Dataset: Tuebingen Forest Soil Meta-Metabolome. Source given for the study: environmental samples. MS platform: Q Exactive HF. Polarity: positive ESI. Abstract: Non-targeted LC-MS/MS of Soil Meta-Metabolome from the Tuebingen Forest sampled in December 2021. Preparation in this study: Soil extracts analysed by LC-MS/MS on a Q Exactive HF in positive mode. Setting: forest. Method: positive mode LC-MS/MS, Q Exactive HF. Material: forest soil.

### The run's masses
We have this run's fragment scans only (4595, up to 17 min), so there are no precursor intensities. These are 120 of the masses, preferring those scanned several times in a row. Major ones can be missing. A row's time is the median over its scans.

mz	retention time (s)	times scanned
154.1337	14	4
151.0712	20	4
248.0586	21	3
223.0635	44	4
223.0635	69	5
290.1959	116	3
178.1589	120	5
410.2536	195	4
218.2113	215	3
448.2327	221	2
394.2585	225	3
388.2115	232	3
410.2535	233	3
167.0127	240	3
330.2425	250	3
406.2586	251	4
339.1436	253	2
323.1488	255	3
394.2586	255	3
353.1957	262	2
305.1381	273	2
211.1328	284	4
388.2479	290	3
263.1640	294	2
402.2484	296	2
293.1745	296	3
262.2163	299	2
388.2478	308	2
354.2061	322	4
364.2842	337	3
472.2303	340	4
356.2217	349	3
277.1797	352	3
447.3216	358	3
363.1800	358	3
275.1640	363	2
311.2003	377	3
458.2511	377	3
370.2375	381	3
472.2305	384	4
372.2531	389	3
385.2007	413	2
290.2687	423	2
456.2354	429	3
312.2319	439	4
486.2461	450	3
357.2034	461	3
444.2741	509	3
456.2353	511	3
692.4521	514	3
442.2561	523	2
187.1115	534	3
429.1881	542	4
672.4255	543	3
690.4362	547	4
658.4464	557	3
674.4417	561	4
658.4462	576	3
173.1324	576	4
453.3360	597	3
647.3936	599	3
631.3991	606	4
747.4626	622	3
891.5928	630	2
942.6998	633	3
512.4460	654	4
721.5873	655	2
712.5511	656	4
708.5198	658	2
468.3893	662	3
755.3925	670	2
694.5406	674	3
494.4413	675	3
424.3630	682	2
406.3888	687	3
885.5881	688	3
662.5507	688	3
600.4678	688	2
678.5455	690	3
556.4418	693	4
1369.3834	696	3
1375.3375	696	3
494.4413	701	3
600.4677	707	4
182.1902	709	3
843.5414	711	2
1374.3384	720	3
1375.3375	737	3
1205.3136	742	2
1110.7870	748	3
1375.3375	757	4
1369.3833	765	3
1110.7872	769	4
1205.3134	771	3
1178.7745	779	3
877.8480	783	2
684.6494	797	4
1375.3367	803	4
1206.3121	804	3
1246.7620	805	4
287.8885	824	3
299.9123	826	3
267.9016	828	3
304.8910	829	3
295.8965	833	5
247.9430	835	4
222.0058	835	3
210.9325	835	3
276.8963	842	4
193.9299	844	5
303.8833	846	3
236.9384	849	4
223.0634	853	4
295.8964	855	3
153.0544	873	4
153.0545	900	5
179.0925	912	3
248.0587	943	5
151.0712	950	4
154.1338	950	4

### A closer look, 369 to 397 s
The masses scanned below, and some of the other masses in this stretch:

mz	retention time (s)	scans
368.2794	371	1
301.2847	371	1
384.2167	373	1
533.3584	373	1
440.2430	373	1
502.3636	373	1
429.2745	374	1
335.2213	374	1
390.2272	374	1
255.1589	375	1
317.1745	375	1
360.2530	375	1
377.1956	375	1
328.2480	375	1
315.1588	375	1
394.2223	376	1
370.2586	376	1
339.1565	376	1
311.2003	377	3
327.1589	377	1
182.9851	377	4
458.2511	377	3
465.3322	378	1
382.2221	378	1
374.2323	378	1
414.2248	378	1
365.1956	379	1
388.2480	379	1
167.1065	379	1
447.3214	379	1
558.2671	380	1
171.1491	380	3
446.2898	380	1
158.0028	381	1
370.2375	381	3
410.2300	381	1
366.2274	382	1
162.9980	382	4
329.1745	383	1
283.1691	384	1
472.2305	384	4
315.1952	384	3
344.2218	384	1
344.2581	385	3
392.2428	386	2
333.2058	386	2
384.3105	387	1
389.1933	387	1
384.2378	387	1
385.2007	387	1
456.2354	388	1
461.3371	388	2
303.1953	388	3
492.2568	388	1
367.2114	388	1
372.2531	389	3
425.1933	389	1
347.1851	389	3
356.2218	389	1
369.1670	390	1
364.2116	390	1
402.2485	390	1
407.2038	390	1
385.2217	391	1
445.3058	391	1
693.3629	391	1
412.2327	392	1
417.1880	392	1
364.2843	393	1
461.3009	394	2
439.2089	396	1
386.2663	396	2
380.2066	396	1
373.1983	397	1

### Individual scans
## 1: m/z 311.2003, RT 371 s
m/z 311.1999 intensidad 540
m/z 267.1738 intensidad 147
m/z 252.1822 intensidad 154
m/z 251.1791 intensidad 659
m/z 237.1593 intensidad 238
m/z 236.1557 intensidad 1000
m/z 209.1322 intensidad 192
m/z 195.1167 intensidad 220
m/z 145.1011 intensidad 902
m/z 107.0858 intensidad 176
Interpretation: Composition C21H27O2+; not identified further.
Peaks:
107.0858 = C8H11+
195.1167 = C15H15+ (loss of C6H12O2)
209.1322 = C16H17+ (loss of C5H10O2)
236.1557 = C18H20+•
251.1791 = C19H23+ (loss of C2H4O2)
267.1738 = C19H23O+ (loss of C2H4O)
311.1999 = precursor
Candidates, with the chance of each:
14% Methyl 7,15-dihydroxydehydroabietate, COC(=O)C1(C)CCCC2(C)c3ccc(C(C)(C)O)cc3C(O)CC12 as [M+H-2H2O]+
14% COC(=O)C1(C)CCCC2(C)C1=CC(O)c1cc(C(C)C)ccc12 as [M+H-H2O]+
72% something else

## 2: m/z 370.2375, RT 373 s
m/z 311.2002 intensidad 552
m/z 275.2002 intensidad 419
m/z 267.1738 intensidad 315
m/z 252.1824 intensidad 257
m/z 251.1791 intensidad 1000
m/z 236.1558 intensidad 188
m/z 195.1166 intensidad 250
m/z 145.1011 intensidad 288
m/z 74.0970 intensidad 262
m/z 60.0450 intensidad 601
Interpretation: Ion formula probably C23H32NO3+.
Peaks:
60.0450 = C2H6NO+
74.0970 = C4H12N+
195.1166 = C15H15+ (loss of C8H17NO3)
236.1558 = C18H20+•
251.1791 = C19H23+ (loss of C4H9NO3)
267.1738 = C19H23O+ (loss of C4H9NO2)
275.2002 = C18H27O2+ (loss of C5H5NO)
311.2002 = C21H27O2+ (loss of C2H5NO)

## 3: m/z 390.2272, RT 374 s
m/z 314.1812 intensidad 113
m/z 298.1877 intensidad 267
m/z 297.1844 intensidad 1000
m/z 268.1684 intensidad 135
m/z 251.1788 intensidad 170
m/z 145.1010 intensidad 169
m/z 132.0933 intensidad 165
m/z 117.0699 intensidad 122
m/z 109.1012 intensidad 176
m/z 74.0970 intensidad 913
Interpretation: Ion formula probably C22H32NO5+.
Peaks:
74.0970 = C4H12N+
109.1012 = C8H13+
117.0699 = C9H9+
132.0933 = C10H12+•
251.1788 = C19H23+ (loss of C3H9NO5)
297.1844 = C20H25O2+ (loss of C2H7NO3)

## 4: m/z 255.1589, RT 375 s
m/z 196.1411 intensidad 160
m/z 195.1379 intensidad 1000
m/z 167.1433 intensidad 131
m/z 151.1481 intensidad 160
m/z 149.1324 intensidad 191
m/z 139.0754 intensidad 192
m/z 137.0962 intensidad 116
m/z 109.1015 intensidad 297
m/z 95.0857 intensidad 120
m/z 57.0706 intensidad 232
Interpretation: Likely formula C14H22O4 ([M+H]+, ion C14H23O4+).
Peaks:
57.0706 = C4H9+ (loss of C10H14O4)
95.0857 = C7H11+ (loss of C7H12O4)
109.1015 = C8H13+ (loss of C6H10O4)
137.0962 = C9H13O+ (loss of C5H10O3)
139.0754 = C8H11O2+ (loss of C6H12O2)
149.1324 = C11H17+ (loss of C3H6O4)
151.1481 = C11H19+ (loss of C3H4O4)
167.1433 = C11H19O+ (loss of C3H4O3)
195.1379 = C12H19O2+ (loss of C2H4O2)

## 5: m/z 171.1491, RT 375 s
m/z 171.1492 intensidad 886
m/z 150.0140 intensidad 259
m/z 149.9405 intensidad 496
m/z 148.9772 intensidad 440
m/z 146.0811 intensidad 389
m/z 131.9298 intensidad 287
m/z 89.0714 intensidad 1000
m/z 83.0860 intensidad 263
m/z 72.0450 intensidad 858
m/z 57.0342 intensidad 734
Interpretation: Likely formula C9H18N2O ([M+H]+, ion C9H19N2O+).

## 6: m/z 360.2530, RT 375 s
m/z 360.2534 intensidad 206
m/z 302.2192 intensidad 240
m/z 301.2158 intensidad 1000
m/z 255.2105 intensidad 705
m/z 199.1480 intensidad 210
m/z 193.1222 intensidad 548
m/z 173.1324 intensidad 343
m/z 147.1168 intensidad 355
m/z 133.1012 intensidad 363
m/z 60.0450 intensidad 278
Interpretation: Likely formula C22H33NO3 ([M+H]+, ion C22H34NO3+). Likely class: Prenol lipids.
Peaks:
60.0450 = C2H6NO+
193.1222 = C12H17O2+ (loss of C10H17NO)
199.1480 = C15H19+ (loss of C7H15NO3)
255.2105 = C19H27+ (loss of C3H7NO3)
301.2158 = C20H29O2+ (loss of C2H5NO)
360.2534 = precursor

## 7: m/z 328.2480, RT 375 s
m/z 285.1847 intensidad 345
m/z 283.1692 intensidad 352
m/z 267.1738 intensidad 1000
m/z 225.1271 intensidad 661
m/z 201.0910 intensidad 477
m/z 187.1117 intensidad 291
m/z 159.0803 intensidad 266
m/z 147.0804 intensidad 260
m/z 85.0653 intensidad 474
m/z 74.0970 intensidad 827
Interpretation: Ion formula probably C18H34NO4+. Much of the strong signal is not assigned to this ion.

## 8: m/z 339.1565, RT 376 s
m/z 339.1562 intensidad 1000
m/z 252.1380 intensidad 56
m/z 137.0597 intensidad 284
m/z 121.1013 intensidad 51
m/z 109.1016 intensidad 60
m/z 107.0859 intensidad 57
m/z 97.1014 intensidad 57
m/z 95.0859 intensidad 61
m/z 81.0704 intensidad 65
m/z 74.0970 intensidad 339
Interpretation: Likely formula C19H24O4 ([M+Na]+, ion C19H24NaO4+). This scan alone may not settle the call.
Peaks:
81.0704 = C6H9+
95.0859 = C7H11+
97.1014 = C7H13+
107.0859 = C8H11+
109.1016 = C8H13+
137.0597 = C8H9O2+
339.1562 = precursor

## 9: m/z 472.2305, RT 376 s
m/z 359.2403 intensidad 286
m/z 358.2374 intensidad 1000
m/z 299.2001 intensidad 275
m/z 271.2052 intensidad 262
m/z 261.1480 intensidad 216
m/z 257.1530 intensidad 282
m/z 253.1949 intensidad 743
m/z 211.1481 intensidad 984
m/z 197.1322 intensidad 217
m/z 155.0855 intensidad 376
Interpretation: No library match. No confident formula. Small ions: 155.0855 C12H11+.

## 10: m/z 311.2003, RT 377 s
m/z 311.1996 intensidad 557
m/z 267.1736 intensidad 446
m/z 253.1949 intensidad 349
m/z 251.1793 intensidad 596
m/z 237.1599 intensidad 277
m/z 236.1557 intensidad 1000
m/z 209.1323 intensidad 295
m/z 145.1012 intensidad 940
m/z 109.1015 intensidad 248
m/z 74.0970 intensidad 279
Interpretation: Composition C21H27O2+; not identified further.
Peaks:
109.1015 = C8H13+
209.1323 = C16H17+ (loss of C5H10O2)
236.1557 = C18H20+•
251.1793 = C19H23+ (loss of C2H4O2)
253.1949 = C19H25+ (loss of C2H2O2)
267.1736 = C19H23O+ (loss of C2H4O)
311.1996 = precursor
Candidates, with the chance of each:
13% Methyl 7,15-dihydroxydehydroabietate, COC(=O)C1(C)CCCC2(C)c3ccc(C(C)(C)O)cc3C(O)CC12 as [M+H-2H2O]+
13% COC(=O)C1(C)CCCC2(C)C1=CC(O)c1cc(C(C)C)ccc12 as [M+H-H2O]+
74% something else

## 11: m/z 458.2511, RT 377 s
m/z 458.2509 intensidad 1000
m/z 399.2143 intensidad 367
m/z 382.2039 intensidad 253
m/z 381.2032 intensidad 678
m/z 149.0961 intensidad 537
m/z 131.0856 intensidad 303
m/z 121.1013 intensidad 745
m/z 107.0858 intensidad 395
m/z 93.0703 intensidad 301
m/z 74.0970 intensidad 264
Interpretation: Ion formula probably C24H37NNaO6+. This ion alone may not settle the call.
Peaks:
74.0970 = C4H12N+
93.0703 = C7H9+
107.0858 = C8H11+
149.0961 = C10H13O+
381.2032 = C22H30NaO4+ (loss of C2H7NO2)
399.2143 = C22H32NaO5+ (loss of C2H5NO)
458.2509 = precursor

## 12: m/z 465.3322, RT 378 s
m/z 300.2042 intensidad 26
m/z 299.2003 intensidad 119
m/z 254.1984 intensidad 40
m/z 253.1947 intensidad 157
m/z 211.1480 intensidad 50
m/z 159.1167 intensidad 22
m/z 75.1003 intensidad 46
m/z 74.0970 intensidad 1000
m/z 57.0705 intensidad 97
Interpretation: Ion formula probably C29H46NaO3+. This ion alone may not settle the call. Much of the strong signal is not assigned to this ion.

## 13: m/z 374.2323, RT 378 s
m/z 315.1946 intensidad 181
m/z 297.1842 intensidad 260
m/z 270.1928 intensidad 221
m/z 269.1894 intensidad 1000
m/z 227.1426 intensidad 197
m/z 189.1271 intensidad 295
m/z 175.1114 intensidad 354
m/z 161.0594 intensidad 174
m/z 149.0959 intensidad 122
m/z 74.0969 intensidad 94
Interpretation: Likely formula C22H28O4 ([M+NH4]+, ion C22H32NO4+).
Peaks:
149.0959 = C10H13O+
161.0594 = C10H9O2+
175.1114 = C12H15O+ (loss of C10H17NO3)
189.1271 = C13H17O+ (loss of C9H15NO3)
227.1426 = C16H19O+ (loss of C6H13NO3)
269.1894 = C19H25O+ (loss of C3H7NO3)
297.1842 = C20H25O2+ (loss of C2H7NO2)

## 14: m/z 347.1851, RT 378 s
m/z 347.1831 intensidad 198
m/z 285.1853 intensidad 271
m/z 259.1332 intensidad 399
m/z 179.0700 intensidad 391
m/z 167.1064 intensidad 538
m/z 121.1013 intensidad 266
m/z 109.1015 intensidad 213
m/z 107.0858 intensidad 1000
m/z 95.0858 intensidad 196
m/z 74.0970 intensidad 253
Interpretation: Composition C20H27O5+; not identified further.
Peaks:
95.0858 = C7H11+
107.0858 = C8H11+
109.1015 = C8H13+
167.1064 = C10H15O2+ (loss of C10H12O3)
179.0700 = C10H11O3+ (loss of C10H16O2)
259.1332 = C16H19O3+ (loss of C4H8O2)
285.1853 = C19H25O2+ (loss of CH2O3)
347.1831 = precursor

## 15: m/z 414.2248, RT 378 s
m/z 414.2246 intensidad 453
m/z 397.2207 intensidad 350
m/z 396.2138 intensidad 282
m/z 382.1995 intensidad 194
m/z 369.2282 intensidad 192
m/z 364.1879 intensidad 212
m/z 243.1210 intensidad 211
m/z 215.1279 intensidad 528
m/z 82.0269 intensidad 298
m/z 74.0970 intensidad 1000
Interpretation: Ion formula probably C22H33NNaO5+. This ion alone may not settle the call.
Peaks:
74.0970 = C4H12N+
82.0269 = C2H5NNaO+
215.1279 = C11H19O4+ (loss of C11H14NNaO)
243.1210 = C10H20NaO5+ (loss of C12H13N)
369.2282 = C21H32NNaO3+•
382.1995 = C21H29NNaO4+ (loss of CH4O)
396.2138 = C22H31NNaO4+ (loss of H2O)
414.2246 = precursor

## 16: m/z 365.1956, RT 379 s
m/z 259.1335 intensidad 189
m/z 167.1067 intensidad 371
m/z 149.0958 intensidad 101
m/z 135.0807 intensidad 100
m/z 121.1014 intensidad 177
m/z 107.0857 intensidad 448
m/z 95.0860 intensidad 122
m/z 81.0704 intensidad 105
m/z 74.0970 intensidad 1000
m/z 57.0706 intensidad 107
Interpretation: Likely formula C20H28O6 ([M+H]+, ion C20H29O6+).
Peaks:
57.0706 = C4H9+
81.0704 = C6H9+
95.0860 = C7H11+
107.0857 = C8H11+
135.0807 = C9H11O+
149.0958 = C10H13O+
167.1067 = C10H15O2+ (loss of C10H14O4)
259.1335 = C16H19O3+ (loss of C4H10O3)

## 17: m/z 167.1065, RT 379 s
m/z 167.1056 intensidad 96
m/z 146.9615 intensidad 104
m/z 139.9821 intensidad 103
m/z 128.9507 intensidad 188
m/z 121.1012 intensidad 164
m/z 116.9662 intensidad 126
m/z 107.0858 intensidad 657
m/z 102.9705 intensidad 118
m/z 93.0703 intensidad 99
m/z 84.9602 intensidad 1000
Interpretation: Likely formula C10H14O2 ([M+H]+, ion C10H15O2+). Much of the strong signal is not assigned to this ion.

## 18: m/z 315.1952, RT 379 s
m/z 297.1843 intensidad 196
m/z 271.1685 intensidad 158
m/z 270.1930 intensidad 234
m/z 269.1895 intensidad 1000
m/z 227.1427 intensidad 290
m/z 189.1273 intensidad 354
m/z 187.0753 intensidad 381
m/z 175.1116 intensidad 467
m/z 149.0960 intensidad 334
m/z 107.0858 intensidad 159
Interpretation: Composition C20H27O3+; not identified further.
Peaks:
107.0858 = C8H11+
149.0960 = C10H13O+ (loss of C10H14O2)
175.1116 = C12H15O+ (loss of C8H12O2)
187.0753 = C12H11O2+ (loss of C8H16O)
189.1273 = C13H17O+ (loss of C7H10O2)
227.1427 = C16H19O+ (loss of C4H8O2)
269.1895 = C19H25O+ (loss of CH2O2)
271.1685 = C18H23O2+ (loss of C2H4O)
297.1843 = C20H25O2+ (loss of H2O)

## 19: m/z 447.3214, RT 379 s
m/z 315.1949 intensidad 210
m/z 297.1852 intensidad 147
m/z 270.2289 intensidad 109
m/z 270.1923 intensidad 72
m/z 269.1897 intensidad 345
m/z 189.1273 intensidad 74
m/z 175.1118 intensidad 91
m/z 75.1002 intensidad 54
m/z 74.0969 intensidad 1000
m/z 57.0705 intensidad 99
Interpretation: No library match. Ranked ion formulas (unconfirmed): C26H43N2O4+, score 0.68. The first would be C26H42N2O4 as [M+H]+. If C26H43N2O4+: assigned ions: 315.1949 C20H27O3+, 269.1897 C19H25O+, 189.1273 C13H17O+, 175.1118 C12H15O+, 74.0969 C4H12N+, 57.0705 C4H9+.

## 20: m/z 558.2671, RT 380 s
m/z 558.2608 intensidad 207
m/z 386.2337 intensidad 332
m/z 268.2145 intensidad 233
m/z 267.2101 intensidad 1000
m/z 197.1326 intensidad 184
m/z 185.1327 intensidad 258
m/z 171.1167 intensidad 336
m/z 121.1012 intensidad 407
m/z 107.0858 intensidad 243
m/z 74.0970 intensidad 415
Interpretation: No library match. No confident formula. Small ions: 107.0858 C8H11+.

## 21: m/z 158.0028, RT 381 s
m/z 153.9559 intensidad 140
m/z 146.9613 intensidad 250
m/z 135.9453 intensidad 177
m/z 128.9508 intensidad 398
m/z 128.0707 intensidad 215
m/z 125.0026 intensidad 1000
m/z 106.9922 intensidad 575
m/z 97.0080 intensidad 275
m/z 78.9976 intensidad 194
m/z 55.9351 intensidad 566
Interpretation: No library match. No confident formula.

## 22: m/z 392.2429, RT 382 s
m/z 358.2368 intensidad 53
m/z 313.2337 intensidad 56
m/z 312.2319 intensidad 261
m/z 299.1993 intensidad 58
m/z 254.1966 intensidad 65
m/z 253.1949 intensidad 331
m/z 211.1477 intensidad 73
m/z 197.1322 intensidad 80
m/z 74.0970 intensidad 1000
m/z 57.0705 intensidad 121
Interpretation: Composition C22H34NO5+; not identified further.
Peaks:
57.0705 = C4H9+
74.0970 = C4H12N+
197.1322 = C15H17+ (loss of C7H17NO5)
211.1477 = C16H19+ (loss of C6H15NO5)
253.1949 = C19H25+ (loss of C3H9NO5)
312.2319 = C21H30NO+ (loss of CH4O4)

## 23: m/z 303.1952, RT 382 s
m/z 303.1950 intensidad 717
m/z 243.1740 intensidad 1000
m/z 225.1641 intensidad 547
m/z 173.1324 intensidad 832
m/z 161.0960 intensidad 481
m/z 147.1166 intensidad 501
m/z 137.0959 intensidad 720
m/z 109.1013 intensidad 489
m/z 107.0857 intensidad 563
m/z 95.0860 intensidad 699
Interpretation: Composition C19H27O3+; not identified further.
Peaks:
95.0860 = C7H11+
107.0857 = C8H11+ (loss of C11H16O3)
109.1013 = C8H13+ (loss of C11H14O3)
137.0959 = C9H13O+ (loss of C10H14O2)
161.0960 = C11H13O+ (loss of C8H14O2)
225.1641 = C17H21+ (loss of C2H6O3)
243.1740 = C17H23O+ (loss of C2H4O2)
303.1950 = precursor

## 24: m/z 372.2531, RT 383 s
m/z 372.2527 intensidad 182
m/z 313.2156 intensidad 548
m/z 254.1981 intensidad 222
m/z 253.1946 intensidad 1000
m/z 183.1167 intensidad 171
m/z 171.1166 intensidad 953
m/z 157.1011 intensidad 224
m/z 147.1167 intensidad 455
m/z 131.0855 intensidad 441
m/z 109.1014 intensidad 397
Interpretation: Ion formula probably C23H34NO3+.
Peaks:
109.1014 = C8H13+
157.1011 = C12H13+
183.1167 = C14H15+ (loss of C9H19NO3)
253.1946 = C19H25+ (loss of C4H9NO3)
313.2156 = C21H29O2+ (loss of C2H5NO)
372.2527 = precursor

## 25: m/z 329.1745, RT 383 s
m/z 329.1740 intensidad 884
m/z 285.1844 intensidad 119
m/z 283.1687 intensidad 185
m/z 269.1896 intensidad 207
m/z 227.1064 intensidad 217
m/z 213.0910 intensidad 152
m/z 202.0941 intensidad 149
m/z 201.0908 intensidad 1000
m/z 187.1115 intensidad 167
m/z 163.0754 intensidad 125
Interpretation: Composition C20H25O4+; not identified further.
Peaks:
163.0754 = C10H11O2+ (loss of C10H14O2)
187.1115 = C13H15O+ (loss of C7H10O3)
201.0908 = C13H13O2+ (loss of C7H12O2)
213.0910 = C14H13O2+ (loss of C6H12O2)
227.1064 = C15H15O2+ (loss of C5H10O2)
283.1687 = C19H23O2+ (loss of CH2O2)
285.1844 = C19H25O2+ (loss of CO2)
329.1740 = precursor

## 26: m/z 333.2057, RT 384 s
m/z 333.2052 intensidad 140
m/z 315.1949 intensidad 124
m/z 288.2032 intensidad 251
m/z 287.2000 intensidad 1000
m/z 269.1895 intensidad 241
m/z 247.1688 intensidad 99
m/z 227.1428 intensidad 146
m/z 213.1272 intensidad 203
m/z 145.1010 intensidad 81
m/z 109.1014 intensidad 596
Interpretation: Likely formula C20H28O4 ([M+H]+, ion C20H29O4+).
Peaks:
109.1014 = C8H13+
213.1272 = C15H17O+ (loss of C5H12O3)
227.1428 = C16H19O+ (loss of C4H10O3)
247.1688 = C16H23O2+ (loss of C4H6O2)
269.1895 = C19H25O+ (loss of CH2O2 + H2O)
287.2000 = C19H27O2+ (loss of CH2O2)
315.1949 = C20H27O3+ (loss of H2O)
333.2052 = precursor

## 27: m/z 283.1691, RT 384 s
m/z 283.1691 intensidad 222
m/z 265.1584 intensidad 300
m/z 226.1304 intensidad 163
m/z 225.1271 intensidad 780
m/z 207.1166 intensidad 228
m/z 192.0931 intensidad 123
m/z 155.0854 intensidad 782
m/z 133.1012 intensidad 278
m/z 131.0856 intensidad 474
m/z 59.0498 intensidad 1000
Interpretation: Composition C19H23O2+; not identified further.
Peaks:
59.0498 = C3H7O+
155.0854 = C12H11+ (loss of C7H12O2)
192.0931 = C15H12+•
207.1166 = C16H15+ (loss of C3H8O2)
225.1271 = C16H17O+ (loss of C3H6O)
265.1584 = C19H21O+ (loss of H2O)
283.1691 = precursor

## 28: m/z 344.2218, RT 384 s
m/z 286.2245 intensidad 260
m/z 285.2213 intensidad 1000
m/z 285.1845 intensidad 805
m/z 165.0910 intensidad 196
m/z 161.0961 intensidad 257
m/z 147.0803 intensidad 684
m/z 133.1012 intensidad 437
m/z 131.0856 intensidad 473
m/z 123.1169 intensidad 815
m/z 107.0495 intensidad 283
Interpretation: Ion formula probably C21H30NO3+.
Peaks:
107.0495 = C7H7O+
123.1169 = C9H15+
147.0803 = C10H11O+ (loss of C11H19NO2)
161.0961 = C11H13O+ (loss of C10H17NO2)
165.0910 = C10H13O2+ (loss of C11H17NO)
285.1845 = C19H25O2+ (loss of C2H5NO)
285.2213 = C20H29O+ (loss of CHNO2)

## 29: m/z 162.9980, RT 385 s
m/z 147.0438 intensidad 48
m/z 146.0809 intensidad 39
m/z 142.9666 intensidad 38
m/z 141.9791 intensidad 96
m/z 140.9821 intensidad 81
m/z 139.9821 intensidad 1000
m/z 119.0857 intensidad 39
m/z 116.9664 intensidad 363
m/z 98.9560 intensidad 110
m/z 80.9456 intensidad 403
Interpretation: Reads as inorganic or metal-containing ion.

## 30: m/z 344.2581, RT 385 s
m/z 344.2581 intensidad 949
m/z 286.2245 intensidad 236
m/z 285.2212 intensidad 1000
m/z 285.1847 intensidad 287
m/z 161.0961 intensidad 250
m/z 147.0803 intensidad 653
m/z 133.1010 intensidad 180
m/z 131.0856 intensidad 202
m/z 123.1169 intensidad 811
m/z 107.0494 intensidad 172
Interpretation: Ion formula probably C22H34NO2+.
Peaks:
107.0494 = C7H7O+
123.1169 = C9H15+
147.0803 = C10H11O+ (loss of C12H23NO)
161.0961 = C11H13O+ (loss of C11H21NO)
285.1847 = C19H25O2+ (loss of C3H9N)
285.2212 = C20H29O+ (loss of C2H5NO)
344.2581 = precursor

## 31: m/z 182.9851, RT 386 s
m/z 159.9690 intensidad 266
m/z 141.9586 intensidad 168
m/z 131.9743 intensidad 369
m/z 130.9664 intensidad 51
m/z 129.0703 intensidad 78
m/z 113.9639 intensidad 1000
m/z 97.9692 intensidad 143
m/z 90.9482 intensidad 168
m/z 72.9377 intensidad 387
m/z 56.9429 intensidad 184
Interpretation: Reads as inorganic or metal-containing ion.

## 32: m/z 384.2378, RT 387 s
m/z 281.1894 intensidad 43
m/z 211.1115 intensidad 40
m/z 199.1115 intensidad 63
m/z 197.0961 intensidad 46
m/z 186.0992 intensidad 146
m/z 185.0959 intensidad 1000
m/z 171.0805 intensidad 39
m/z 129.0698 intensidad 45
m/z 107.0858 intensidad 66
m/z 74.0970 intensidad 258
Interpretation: Composition C20H34NO6+; not identified further. This scan alone may not settle the call.
Peaks:
107.0858 = C8H11+
129.0698 = C10H9+
185.0959 = C13H13O+
197.0961 = C14H13O+
199.1115 = C14H15O+
211.1115 = C15H15O+

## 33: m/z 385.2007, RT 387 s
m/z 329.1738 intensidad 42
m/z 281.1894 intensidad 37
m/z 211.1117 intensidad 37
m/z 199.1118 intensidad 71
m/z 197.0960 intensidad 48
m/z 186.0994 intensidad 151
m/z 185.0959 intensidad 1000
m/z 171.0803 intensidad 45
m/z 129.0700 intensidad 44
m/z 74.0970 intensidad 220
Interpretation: Likely formula C23H28O5 ([M+H]+, ion C23H29O5+).
Peaks:
129.0700 = C10H9+
171.0803 = C12H11O+
185.0959 = C13H13O+
197.0960 = C14H13O+ (loss of C9H16O4)
199.1118 = C14H15O+ (loss of C9H14O4)

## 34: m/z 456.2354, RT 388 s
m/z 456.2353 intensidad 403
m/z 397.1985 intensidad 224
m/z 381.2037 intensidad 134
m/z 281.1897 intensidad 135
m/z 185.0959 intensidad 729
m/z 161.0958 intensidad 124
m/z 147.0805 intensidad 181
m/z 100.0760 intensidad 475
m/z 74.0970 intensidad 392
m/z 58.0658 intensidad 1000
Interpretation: Ion formula probably C24H35NNaO6+. This ion alone may not settle the call.
Peaks:
58.0658 = C3H8N+
74.0970 = C4H12N+
100.0760 = C5H10NO+
147.0805 = C10H11O+
161.0958 = C11H13O+
185.0959 = C13H13O+
281.1897 = C20H25O+ (loss of C4H10NNaO5)
381.2037 = C22H30NaO4+ (loss of C2H5NO2)
397.1985 = C22H30NaO5+ (loss of C2H5NO)
456.2353 = precursor

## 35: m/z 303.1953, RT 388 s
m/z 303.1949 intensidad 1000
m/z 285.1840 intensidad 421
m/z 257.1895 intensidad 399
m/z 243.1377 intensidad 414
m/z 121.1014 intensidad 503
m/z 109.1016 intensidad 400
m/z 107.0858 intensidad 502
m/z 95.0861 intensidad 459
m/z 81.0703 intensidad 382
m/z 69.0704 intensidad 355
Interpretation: Composition C19H27O3+; not identified further. May be an in-source fragment.
Peaks:
69.0704 = C5H9+
81.0703 = C6H9+
95.0861 = C7H11+
107.0858 = C8H11+ (loss of C11H16O3)
109.1016 = C8H13+ (loss of C11H14O3)
243.1377 = C16H19O2+ (loss of C3H8O)
257.1895 = C18H25O+ (loss of CH2O2)
303.1949 = precursor

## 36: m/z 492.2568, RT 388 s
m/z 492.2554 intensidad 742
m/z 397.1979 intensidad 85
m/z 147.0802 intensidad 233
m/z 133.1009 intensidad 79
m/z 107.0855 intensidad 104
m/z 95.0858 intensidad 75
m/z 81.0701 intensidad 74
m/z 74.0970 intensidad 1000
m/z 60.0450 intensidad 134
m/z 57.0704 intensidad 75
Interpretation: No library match. No confident formula. Small ions: 147.0802 C10H11O+, 107.0855 C8H11+, 95.0858 C7H11+, 81.0701 C6H9+.

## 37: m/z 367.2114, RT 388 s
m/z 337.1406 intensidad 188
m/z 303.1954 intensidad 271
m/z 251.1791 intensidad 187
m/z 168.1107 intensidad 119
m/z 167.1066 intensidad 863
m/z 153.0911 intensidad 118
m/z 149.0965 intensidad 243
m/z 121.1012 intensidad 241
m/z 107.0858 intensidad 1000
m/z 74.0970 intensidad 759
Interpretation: Likely formula C20H30O6 ([M+H]+, ion C20H31O6+).
Peaks:
107.0858 = C8H11+
149.0965 = C10H13O+
153.0911 = C9H13O2+
167.1066 = C10H15O2+
251.1791 = C19H23+
303.1954 = C19H27O3+ (loss of CH2O2 + H2O)

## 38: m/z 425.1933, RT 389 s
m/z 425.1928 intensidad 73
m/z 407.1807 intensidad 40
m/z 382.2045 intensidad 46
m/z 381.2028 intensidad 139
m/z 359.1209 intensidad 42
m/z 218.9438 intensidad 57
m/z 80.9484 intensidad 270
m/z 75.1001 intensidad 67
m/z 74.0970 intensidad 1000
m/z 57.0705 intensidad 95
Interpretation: Ion formula probably C23H30NaO6+. This ion alone may not settle the call. Much of the strong signal is not assigned to this ion.

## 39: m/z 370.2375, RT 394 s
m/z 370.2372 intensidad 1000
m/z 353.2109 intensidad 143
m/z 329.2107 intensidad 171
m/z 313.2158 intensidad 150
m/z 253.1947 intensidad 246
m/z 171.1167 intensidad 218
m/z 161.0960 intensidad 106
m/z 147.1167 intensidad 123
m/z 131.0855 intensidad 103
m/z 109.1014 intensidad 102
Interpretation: Ion formula probably C23H32NO3+.
Peaks:
109.1014 = C8H13+
161.0960 = C11H13O+
253.1947 = C19H25+ (loss of C4H7NO3)
313.2158 = C21H29O2+ (loss of C2H3NO)
329.2107 = C21H29O3+ (loss of C2H3N)
353.2109 = C23H29O3+ (loss of NH3)
370.2372 = precursor

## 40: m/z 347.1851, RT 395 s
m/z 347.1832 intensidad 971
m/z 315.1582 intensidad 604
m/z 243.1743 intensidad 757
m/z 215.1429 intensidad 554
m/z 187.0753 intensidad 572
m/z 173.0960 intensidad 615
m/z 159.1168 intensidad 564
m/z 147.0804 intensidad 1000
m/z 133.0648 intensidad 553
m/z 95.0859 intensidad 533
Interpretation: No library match. No confident formula. Neutral losses: CH4O to 315.1582, C5H8O4 to 215.1429. Small ions: 95.0859 C7H11+.

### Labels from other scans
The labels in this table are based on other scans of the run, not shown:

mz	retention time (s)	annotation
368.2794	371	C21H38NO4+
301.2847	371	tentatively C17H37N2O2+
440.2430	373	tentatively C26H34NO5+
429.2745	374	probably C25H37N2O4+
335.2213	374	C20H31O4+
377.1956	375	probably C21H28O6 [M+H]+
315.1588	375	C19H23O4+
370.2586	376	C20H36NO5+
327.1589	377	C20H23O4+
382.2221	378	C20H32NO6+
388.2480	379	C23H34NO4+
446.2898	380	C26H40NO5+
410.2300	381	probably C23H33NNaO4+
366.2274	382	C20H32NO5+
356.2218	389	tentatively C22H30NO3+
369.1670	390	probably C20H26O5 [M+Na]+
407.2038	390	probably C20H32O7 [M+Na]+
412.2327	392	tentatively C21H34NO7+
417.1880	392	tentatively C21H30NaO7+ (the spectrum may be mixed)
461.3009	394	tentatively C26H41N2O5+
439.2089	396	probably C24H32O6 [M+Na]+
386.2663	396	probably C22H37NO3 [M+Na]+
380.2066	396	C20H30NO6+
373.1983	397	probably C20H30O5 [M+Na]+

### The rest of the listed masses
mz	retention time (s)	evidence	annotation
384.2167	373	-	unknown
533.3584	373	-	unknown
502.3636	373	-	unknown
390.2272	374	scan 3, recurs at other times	tentatively C22H32NO5+ (perhaps background, or a peak's tail)
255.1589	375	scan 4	probably C14H22O4 [M+H]+
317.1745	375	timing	probably [M+H]+ of the molecule that gives 339.1565 (C19H24O4)
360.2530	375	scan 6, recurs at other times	probably C22H33NO3 [M+H]+ (perhaps background, or a peak's tail)
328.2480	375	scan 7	tentatively C18H34NO4+ (the spectrum may be mixed)
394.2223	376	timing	probably [M+NH4]+ of the molecule that gives 377.1956 (C21H28O6)
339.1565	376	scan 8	probably C19H24O4 [M+Na]+
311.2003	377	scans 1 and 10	C21H27O2+
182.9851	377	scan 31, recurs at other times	probably an inorganic or metal-containing ion (perhaps background, or a peak's tail)
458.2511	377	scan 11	tentatively C24H37NNaO6+
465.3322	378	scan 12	tentatively C29H46NaO3+ (the spectrum may be mixed)
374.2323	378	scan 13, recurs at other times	probably C22H28O4 [M+NH4]+ (perhaps background, or a peak's tail)
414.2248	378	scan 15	tentatively C22H33NNaO5+
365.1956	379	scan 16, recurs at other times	probably C20H28O6 [M+H]+ (perhaps background, or a peak's tail)
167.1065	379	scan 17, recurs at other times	probably C10H14O2 [M+H]+ (the spectrum may be mixed) (perhaps background, or a peak's tail)
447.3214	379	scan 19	unknown
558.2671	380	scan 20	unknown
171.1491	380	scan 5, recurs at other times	probably C9H18N2O [M+H]+ (perhaps background, or a peak's tail)
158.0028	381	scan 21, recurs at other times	unknown (perhaps background, or a peak's tail)
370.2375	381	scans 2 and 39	tentatively C23H32NO3+
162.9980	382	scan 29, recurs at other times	probably an inorganic or metal-containing ion (perhaps background, or a peak's tail)
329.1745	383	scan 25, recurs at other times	C20H25O4+ (perhaps background, or a peak's tail)
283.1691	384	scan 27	C19H23O2+
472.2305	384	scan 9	unknown
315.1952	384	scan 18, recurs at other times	C20H27O3+ (perhaps background, or a peak's tail)
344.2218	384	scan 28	tentatively C21H30NO3+
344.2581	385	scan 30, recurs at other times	tentatively C22H34NO2+ (perhaps background, or a peak's tail)
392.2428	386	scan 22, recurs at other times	C22H34NO5+ (perhaps background, or a peak's tail)
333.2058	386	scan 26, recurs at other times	probably C20H28O4 [M+H]+ (perhaps background, or a peak's tail)
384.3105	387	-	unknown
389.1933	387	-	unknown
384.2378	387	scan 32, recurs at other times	probably C20H34NO6+ (perhaps background, or a peak's tail)
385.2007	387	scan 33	probably C23H28O5 [M+H]+
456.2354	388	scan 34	tentatively C24H35NNaO6+
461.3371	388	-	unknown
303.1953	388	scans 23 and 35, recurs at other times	C19H27O3+ (perhaps background, or a peak's tail)
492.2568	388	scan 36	unknown
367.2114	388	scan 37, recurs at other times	probably C20H30O6 [M+H]+ (perhaps background, or a peak's tail)
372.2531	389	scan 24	tentatively C23H34NO3+
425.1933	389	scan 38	tentatively C23H30NaO6+ (the spectrum may be mixed)
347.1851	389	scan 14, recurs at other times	C20H27O5+ (perhaps background, or a peak's tail)
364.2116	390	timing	probably [M+NH4]+ of the molecule that gives 369.1670 (C20H26O5)
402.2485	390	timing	probably [M+NH4]+ of the molecule that gives 407.2038 (C20H32O7)
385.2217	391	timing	probably [M+H]+ of the molecule that gives 407.2038 (C20H32O7)
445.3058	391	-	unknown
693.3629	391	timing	probably [2M+H]+ of the molecule that gives 369.1670 (C20H26O5)
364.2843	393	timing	probably [M+H]+ of the molecule that gives 386.2663 (C22H37NO3)

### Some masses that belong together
- At 375 s, 2 masses probably come from one molecule, C21H28O6: 377.1956 [M+H]+ and 394.2223 [M+NH4]+.
- At 376 s, 2 masses probably come from one molecule, C19H24O4: 339.1565 [M+Na]+ and 317.1745 [M+H]+.
- At 390 s, 3 masses probably come from one molecule, C20H26O5: 369.1670 [M+Na]+, 364.2116 [M+NH4]+ and 693.3629 [2M+H]+.
- At 390 s, 3 masses probably come from one molecule, C20H32O7: 407.2038 [M+Na]+, 385.2217 [M+H]+ and 402.2485 [M+NH4]+.
- At 396 s, 2 masses probably come from one molecule, C22H37NO3: 386.2663 [M+Na]+ and 364.2843 [M+H]+.